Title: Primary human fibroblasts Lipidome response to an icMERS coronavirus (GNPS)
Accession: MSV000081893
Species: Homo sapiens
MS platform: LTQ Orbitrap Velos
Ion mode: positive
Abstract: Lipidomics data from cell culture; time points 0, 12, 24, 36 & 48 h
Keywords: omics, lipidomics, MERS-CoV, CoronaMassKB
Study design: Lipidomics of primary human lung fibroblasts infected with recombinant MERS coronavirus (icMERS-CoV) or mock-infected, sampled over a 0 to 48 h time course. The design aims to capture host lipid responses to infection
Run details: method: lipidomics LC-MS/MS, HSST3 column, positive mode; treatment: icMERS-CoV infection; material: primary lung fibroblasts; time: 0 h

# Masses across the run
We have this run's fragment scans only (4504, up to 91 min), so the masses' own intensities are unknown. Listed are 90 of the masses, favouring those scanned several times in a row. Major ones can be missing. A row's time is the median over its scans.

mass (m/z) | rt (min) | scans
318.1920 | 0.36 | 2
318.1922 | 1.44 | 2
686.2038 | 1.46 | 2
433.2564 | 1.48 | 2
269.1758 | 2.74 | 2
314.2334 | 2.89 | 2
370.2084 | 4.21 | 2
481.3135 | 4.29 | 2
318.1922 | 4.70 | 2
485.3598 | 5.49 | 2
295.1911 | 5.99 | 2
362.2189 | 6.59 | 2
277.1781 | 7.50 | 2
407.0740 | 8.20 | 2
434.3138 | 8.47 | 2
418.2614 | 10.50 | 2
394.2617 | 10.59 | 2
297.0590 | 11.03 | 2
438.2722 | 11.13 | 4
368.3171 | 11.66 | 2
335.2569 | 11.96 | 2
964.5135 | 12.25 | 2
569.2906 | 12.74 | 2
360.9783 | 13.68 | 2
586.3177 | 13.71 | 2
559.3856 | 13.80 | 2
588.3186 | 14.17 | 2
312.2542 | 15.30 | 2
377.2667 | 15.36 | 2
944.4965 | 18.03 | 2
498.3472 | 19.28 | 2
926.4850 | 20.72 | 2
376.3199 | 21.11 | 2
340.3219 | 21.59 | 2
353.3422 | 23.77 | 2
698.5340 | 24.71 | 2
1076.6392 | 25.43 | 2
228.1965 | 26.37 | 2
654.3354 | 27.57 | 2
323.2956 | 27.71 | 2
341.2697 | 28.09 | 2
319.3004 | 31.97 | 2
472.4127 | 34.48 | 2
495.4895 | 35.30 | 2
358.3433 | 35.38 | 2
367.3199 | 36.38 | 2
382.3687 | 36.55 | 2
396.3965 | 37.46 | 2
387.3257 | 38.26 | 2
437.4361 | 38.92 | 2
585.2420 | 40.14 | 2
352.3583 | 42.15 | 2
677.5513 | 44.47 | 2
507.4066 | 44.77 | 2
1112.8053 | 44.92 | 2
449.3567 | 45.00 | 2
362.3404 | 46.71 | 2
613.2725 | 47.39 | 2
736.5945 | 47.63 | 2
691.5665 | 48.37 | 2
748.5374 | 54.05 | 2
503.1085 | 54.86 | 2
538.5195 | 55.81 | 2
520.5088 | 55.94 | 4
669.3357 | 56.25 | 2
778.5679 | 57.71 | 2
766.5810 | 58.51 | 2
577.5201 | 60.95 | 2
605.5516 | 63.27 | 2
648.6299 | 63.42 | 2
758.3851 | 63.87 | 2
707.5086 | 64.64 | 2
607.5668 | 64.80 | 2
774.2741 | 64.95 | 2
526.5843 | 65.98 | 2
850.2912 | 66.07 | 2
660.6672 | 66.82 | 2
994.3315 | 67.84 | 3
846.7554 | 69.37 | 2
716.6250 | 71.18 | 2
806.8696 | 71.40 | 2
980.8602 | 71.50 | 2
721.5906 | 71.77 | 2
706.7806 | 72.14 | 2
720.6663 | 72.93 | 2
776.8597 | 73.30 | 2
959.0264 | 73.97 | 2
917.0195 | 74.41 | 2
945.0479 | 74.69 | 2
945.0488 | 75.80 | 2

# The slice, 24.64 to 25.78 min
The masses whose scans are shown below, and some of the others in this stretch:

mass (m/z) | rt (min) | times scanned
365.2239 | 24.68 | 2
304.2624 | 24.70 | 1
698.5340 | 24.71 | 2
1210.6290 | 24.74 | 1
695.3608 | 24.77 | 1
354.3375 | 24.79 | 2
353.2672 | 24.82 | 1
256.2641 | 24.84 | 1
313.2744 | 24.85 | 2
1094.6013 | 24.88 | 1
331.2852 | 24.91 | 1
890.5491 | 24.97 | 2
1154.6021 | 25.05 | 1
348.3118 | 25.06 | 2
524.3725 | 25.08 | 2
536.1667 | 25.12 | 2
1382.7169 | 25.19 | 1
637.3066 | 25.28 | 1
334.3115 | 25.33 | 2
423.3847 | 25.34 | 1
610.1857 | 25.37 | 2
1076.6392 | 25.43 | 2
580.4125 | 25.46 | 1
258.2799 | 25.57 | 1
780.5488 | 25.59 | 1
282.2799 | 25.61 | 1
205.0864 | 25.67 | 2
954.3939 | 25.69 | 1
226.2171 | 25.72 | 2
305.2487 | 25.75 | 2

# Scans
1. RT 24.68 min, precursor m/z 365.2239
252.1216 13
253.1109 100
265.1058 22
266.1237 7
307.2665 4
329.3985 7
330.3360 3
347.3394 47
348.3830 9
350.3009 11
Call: C23H29N2O2+; most likely C23H28N2O2 as [M+H]+. No structure assigned. Estimated probability 0.93. Class: Anthracenes. This scan alone may not settle the call.
Possible structures for C23H28N2O2 [M+H]+ (probability): 1-(methylamino)-4-(octylamino)anthracene-9,10-dione, CCCCCCCCNc1ccc(NC)c2c1C(=O)c1ccccc1C2=O (0.44) | 1-(2-ethylhexylamino)-4-(methylamino)anthracene-9,10-dione, CCCCC(CC)CNc1ccc(NC)c2c1C(=O)c1ccccc1C2=O (0.03) | not listed (0.53)
Assigned peaks: 253.1109 = C16H15NO2+•

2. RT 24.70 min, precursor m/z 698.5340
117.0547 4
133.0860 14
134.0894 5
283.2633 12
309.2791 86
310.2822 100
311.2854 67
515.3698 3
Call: Best ion formula, uncertain: C36H74NO11+. What was isolated is the M+2 isotope of that ion.

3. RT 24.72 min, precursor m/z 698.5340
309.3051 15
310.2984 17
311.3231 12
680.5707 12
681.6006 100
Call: Best ion formula, uncertain: C36H74NO11+. What was isolated is the M+2 isotope of that ion.

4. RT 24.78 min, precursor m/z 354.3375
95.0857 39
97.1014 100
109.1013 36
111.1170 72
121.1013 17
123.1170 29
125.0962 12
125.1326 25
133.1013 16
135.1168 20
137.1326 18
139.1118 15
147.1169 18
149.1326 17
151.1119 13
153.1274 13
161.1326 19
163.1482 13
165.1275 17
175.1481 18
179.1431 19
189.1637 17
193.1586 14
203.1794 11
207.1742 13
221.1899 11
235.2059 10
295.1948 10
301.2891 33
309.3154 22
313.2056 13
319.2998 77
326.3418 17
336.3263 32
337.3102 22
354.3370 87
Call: C22H44NO2+; most likely C22H43NO2 as [M+H]+. No structure assigned. Estimated probability 0.71.
Assigned peaks: 95.0857 = C7H11+ | 97.1014 = C7H13+ | 109.1013 = C8H13+ | 111.1170 = C8H15+ | 121.1013 = C9H13+ | 123.1170 = C9H15+ | 125.0962 = C8H13O+ | 125.1326 = C9H17+ | 133.1013 = C10H13+ | 135.1168 = C10H15+ | 137.1326 = C10H17+ | 139.1118 = C9H15O+ | 147.1169 = C11H15+ | 149.1326 = C11H17+ | 151.1119 = C10H15O+ | 153.1274 = C10H17O+ | 161.1326 = C12H17+ | 163.1482 = C12H19+ | 165.1275 = C11H17O+ | 175.1481 = C13H19+ | 179.1431 = C12H19O+ | 189.1637 = C14H21+ | 193.1586 = C13H21O+ | 301.2891 = C22H37+ | 309.3154 = C21H41O+ | 319.2998 = C22H39O+ | 326.3418 = C21H44NO+ | 336.3263 = C22H42NO+ | 337.3102 = C22H41O2+ | 354.3370 = precursor

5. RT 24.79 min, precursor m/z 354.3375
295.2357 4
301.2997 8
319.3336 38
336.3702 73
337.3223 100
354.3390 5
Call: Composition C22H44NO2+; not identified further. This scan alone may not settle the call. Much of the strong signal is not assigned to this ion.

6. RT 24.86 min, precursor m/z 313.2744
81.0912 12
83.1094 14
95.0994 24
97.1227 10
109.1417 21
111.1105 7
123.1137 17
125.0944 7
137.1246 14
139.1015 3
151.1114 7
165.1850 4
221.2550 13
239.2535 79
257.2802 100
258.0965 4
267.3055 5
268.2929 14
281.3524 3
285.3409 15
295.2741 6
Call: Composition C19H37O3+; not identified further. This scan alone may not settle the call. Much of the strong signal is not assigned to this ion.

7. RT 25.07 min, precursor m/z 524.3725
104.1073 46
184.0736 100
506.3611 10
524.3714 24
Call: LPC 18:0, C26H54NO7P, [M+H]+; lysophosphatidylcholine by its class-specific fragments.
Assigned peaks: 104.1073 = C5H14NO+ | 184.0736 = C5H15NO4P+ | 506.3611 = C26H53NO6P+ | 524.3714 = precursor

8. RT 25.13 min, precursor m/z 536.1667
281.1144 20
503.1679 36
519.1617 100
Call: Likely siloxane background ion. This scan alone may not settle the call. Estimated probability 0.93.

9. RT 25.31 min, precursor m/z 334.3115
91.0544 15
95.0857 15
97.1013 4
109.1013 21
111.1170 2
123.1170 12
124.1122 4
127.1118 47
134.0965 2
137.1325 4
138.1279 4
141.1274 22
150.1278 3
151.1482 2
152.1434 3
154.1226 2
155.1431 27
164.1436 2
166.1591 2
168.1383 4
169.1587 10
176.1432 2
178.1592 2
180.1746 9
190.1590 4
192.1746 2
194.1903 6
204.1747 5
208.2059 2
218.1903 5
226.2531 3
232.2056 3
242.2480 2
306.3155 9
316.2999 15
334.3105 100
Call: Composition C22H40NO+; not identified further. Estimated probability 0.98.
Assigned peaks: 91.0544 = C7H7+ | 95.0857 = C7H11+ | 97.1013 = C7H13+ | 109.1013 = C8H13+ | 111.1170 = C8H15+ | 123.1170 = C9H15+ | 124.1122 = C8H14N+ | 127.1118 = C8H15O+ | 134.0965 = C9H12N+ | 137.1325 = C10H17+ | 138.1279 = C9H16N+ | 141.1274 = C9H17O+ | 150.1278 = C10H16N+ | 151.1482 = C11H19+ | 152.1434 = C10H18N+ | 154.1226 = C9H16NO+ | 155.1431 = C10H19O+ | 164.1436 = C11H18N+ | 166.1591 = C11H20N+ | 168.1383 = C10H18NO+ | 169.1587 = C11H21O+ | 176.1432 = C12H18N+ | 178.1592 = C12H20N+ | 180.1746 = C12H22N+ | 190.1590 = C13H20N+ | 192.1746 = C13H22N+ | 194.1903 = C13H24N+ | 204.1747 = C14H22N+ | 208.2059 = C14H26N+ | 218.1903 = C15H24N+ | 226.2531 = C15H32N+ | 232.2056 = C16H26N+ | 242.2480 = C15H32NO+ | 306.3155 = C21H40N+ | 316.2999 = C22H38N+ | 334.3105 = precursor

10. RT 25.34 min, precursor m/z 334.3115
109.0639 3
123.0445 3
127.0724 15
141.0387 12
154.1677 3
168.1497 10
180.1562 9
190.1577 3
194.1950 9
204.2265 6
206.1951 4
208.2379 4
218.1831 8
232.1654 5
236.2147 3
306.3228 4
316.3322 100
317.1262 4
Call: Best ion formula, uncertain: C22H40NO+. This scan alone may not settle the call. Much of the strong signal is not assigned to this ion.

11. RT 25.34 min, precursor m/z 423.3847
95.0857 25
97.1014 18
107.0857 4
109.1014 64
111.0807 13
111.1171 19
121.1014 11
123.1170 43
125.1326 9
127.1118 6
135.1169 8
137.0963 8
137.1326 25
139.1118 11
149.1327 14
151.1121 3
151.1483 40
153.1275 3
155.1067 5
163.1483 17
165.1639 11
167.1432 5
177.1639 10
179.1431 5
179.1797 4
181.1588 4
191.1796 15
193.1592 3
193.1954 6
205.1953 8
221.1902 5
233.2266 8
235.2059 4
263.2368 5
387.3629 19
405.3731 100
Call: Composition C27H51O3+; not identified further. Estimated probability 0.93.
Assigned peaks: 95.0857 = C7H11+ | 97.1014 = C7H13+ | 109.1014 = C8H13+ | 111.0807 = C7H11O+ | 111.1171 = C8H15+ | 121.1014 = C9H13+ | 123.1170 = C9H15+ | 125.1326 = C9H17+ | 127.1118 = C8H15O+ | 135.1169 = C10H15+ | 137.0963 = C9H13O+ | 137.1326 = C10H17+ | 139.1118 = C9H15O+ | 149.1327 = C11H17+ | 151.1483 = C11H19+ | 155.1067 = C9H15O2+ | 163.1483 = C12H19+ | 165.1639 = C12H21+ | 167.1432 = C11H19O+ | 177.1639 = C13H21+ | 179.1431 = C12H19O+ | 179.1797 = C13H23+ | 181.1588 = C12H21O+ | 191.1796 = C14H23+ | 193.1954 = C14H25+ | 205.1953 = C15H25+ | 221.1902 = C15H25O+ | 233.2266 = C17H29+ | 235.2059 = C16H27O+ | 263.2368 = C18H31O+ | 387.3629 = C27H47O+ | 405.3731 = C27H49O2+

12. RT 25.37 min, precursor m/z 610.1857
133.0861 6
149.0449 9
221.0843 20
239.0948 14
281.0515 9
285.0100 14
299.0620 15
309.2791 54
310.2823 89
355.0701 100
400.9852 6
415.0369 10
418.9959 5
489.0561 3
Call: Likely siloxane background ion. This scan alone may not settle the call. Estimated probability 0.93.

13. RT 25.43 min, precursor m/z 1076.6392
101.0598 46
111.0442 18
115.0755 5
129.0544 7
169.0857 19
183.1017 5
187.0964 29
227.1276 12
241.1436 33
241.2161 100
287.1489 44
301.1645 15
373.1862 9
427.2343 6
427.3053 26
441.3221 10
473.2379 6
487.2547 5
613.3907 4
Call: Best ion formula, uncertain: C54H94NO20+. Estimated probability 0.51.
Assigned peaks: 101.0598 = C5H9O2+ | 111.0442 = C6H7O2+ | 115.0755 = C6H11O2+ | 129.0544 = C6H9O3+ | 169.0857 = C9H13O3+ | 183.1017 = C10H15O3+ | 187.0964 = C9H15O4+ | 227.1276 = C12H19O4+ | 241.1436 = C13H21O4+ | 241.2161 = C15H29O2+ | 287.1489 = C14H23O6+ | 301.1645 = C15H25O6+ | 373.1862 = C18H29O8+ | 427.2343 = C22H35O8+ | 427.3053 = C24H43O6+ | 441.3221 = C25H45O6+ | 473.2379 = C23H37O10+ | 487.2547 = C24H39O10+

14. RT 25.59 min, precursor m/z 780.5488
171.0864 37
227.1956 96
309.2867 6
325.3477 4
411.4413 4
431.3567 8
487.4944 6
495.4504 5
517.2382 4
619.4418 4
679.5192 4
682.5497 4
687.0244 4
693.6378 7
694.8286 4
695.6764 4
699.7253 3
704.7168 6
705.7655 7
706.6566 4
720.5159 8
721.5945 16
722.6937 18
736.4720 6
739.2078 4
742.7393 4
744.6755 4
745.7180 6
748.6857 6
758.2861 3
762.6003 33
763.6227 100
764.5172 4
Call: Best ion formula, uncertain: C40H78NO13+. Much of the strong signal is not assigned to this ion.

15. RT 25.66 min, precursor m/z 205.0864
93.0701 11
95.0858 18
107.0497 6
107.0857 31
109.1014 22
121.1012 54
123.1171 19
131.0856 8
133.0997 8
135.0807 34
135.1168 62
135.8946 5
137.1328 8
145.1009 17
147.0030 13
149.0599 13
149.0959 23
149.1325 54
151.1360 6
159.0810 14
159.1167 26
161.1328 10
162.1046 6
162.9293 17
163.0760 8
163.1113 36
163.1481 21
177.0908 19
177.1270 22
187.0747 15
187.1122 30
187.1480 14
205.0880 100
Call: Composition C12H13O3+; not identified further. This scan alone may not settle the call.

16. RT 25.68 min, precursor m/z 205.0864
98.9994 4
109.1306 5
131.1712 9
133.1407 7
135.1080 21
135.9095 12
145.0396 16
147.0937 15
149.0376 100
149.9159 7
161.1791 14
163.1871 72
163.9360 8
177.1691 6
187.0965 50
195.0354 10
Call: Composition C12H13O3+; not identified further. This scan alone may not settle the call. Much of the strong signal is not assigned to this ion.

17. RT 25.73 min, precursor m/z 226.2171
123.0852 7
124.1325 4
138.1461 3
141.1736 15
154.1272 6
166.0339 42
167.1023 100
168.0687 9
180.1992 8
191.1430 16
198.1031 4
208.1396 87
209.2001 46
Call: Best ion formula, uncertain: C14H28NO+. This scan alone may not settle the call. Much of the strong signal is not assigned to this ion.

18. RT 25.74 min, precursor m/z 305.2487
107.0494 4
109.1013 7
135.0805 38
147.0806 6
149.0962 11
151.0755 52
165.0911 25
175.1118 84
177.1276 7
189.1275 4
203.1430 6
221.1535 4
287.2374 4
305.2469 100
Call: Composition C20H33O2+; not identified further. Estimated probability 1.00.
Assigned peaks: 107.0494 = C7H7O+ | 109.1013 = C8H13+ | 135.0805 = C9H11O+ | 147.0806 = C10H11O+ | 149.0962 = C10H13O+ | 151.0755 = C9H11O2+ | 165.0911 = C10H13O2+ | 175.1118 = C12H15O+ | 177.1276 = C12H17O+ | 189.1275 = C13H17O+ | 203.1430 = C14H19O+ | 221.1535 = C14H21O2+ | 287.2374 = C20H31O+ | 305.2469 = precursor

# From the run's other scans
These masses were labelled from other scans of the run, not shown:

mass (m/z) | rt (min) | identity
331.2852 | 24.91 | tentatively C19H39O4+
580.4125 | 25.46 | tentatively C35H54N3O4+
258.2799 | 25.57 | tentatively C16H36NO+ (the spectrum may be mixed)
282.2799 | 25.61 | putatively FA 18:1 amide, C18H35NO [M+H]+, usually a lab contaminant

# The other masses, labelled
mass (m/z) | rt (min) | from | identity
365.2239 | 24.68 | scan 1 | probably C23H28N2O2 [M+H]+
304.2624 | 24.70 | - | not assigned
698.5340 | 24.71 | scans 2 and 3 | perhaps an isotope peak of C36H74NO11+
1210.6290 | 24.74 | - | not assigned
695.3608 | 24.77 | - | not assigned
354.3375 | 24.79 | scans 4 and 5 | probably C22H43NO2 [M+H]+
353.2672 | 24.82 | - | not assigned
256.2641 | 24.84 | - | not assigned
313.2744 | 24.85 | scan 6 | probably C19H37O3+ (the spectrum may be mixed)
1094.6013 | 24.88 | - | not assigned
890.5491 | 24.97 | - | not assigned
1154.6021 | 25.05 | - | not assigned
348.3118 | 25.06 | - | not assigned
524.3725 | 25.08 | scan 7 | LPC 18:0, C26H54NO7P [M+H]+
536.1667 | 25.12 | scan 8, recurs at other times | probably a siloxane background ion (perhaps background, or a peak's tail)
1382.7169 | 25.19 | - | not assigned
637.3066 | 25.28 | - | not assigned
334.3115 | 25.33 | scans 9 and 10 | C22H40NO+
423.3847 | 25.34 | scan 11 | C27H51O3+
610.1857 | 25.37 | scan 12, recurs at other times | probably a siloxane background ion (perhaps background, or a peak's tail)
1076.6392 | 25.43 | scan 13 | tentatively C54H94NO20+
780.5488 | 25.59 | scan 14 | tentatively C40H78NO13+ (the spectrum may be mixed)
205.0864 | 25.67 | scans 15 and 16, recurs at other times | probably C12H13O3+ (perhaps background, or a peak's tail)
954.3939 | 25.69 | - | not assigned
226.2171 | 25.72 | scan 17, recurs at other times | tentatively C14H28NO+ (the spectrum may be mixed) (perhaps background, or a peak's tail)
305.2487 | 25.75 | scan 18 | C20H33O2+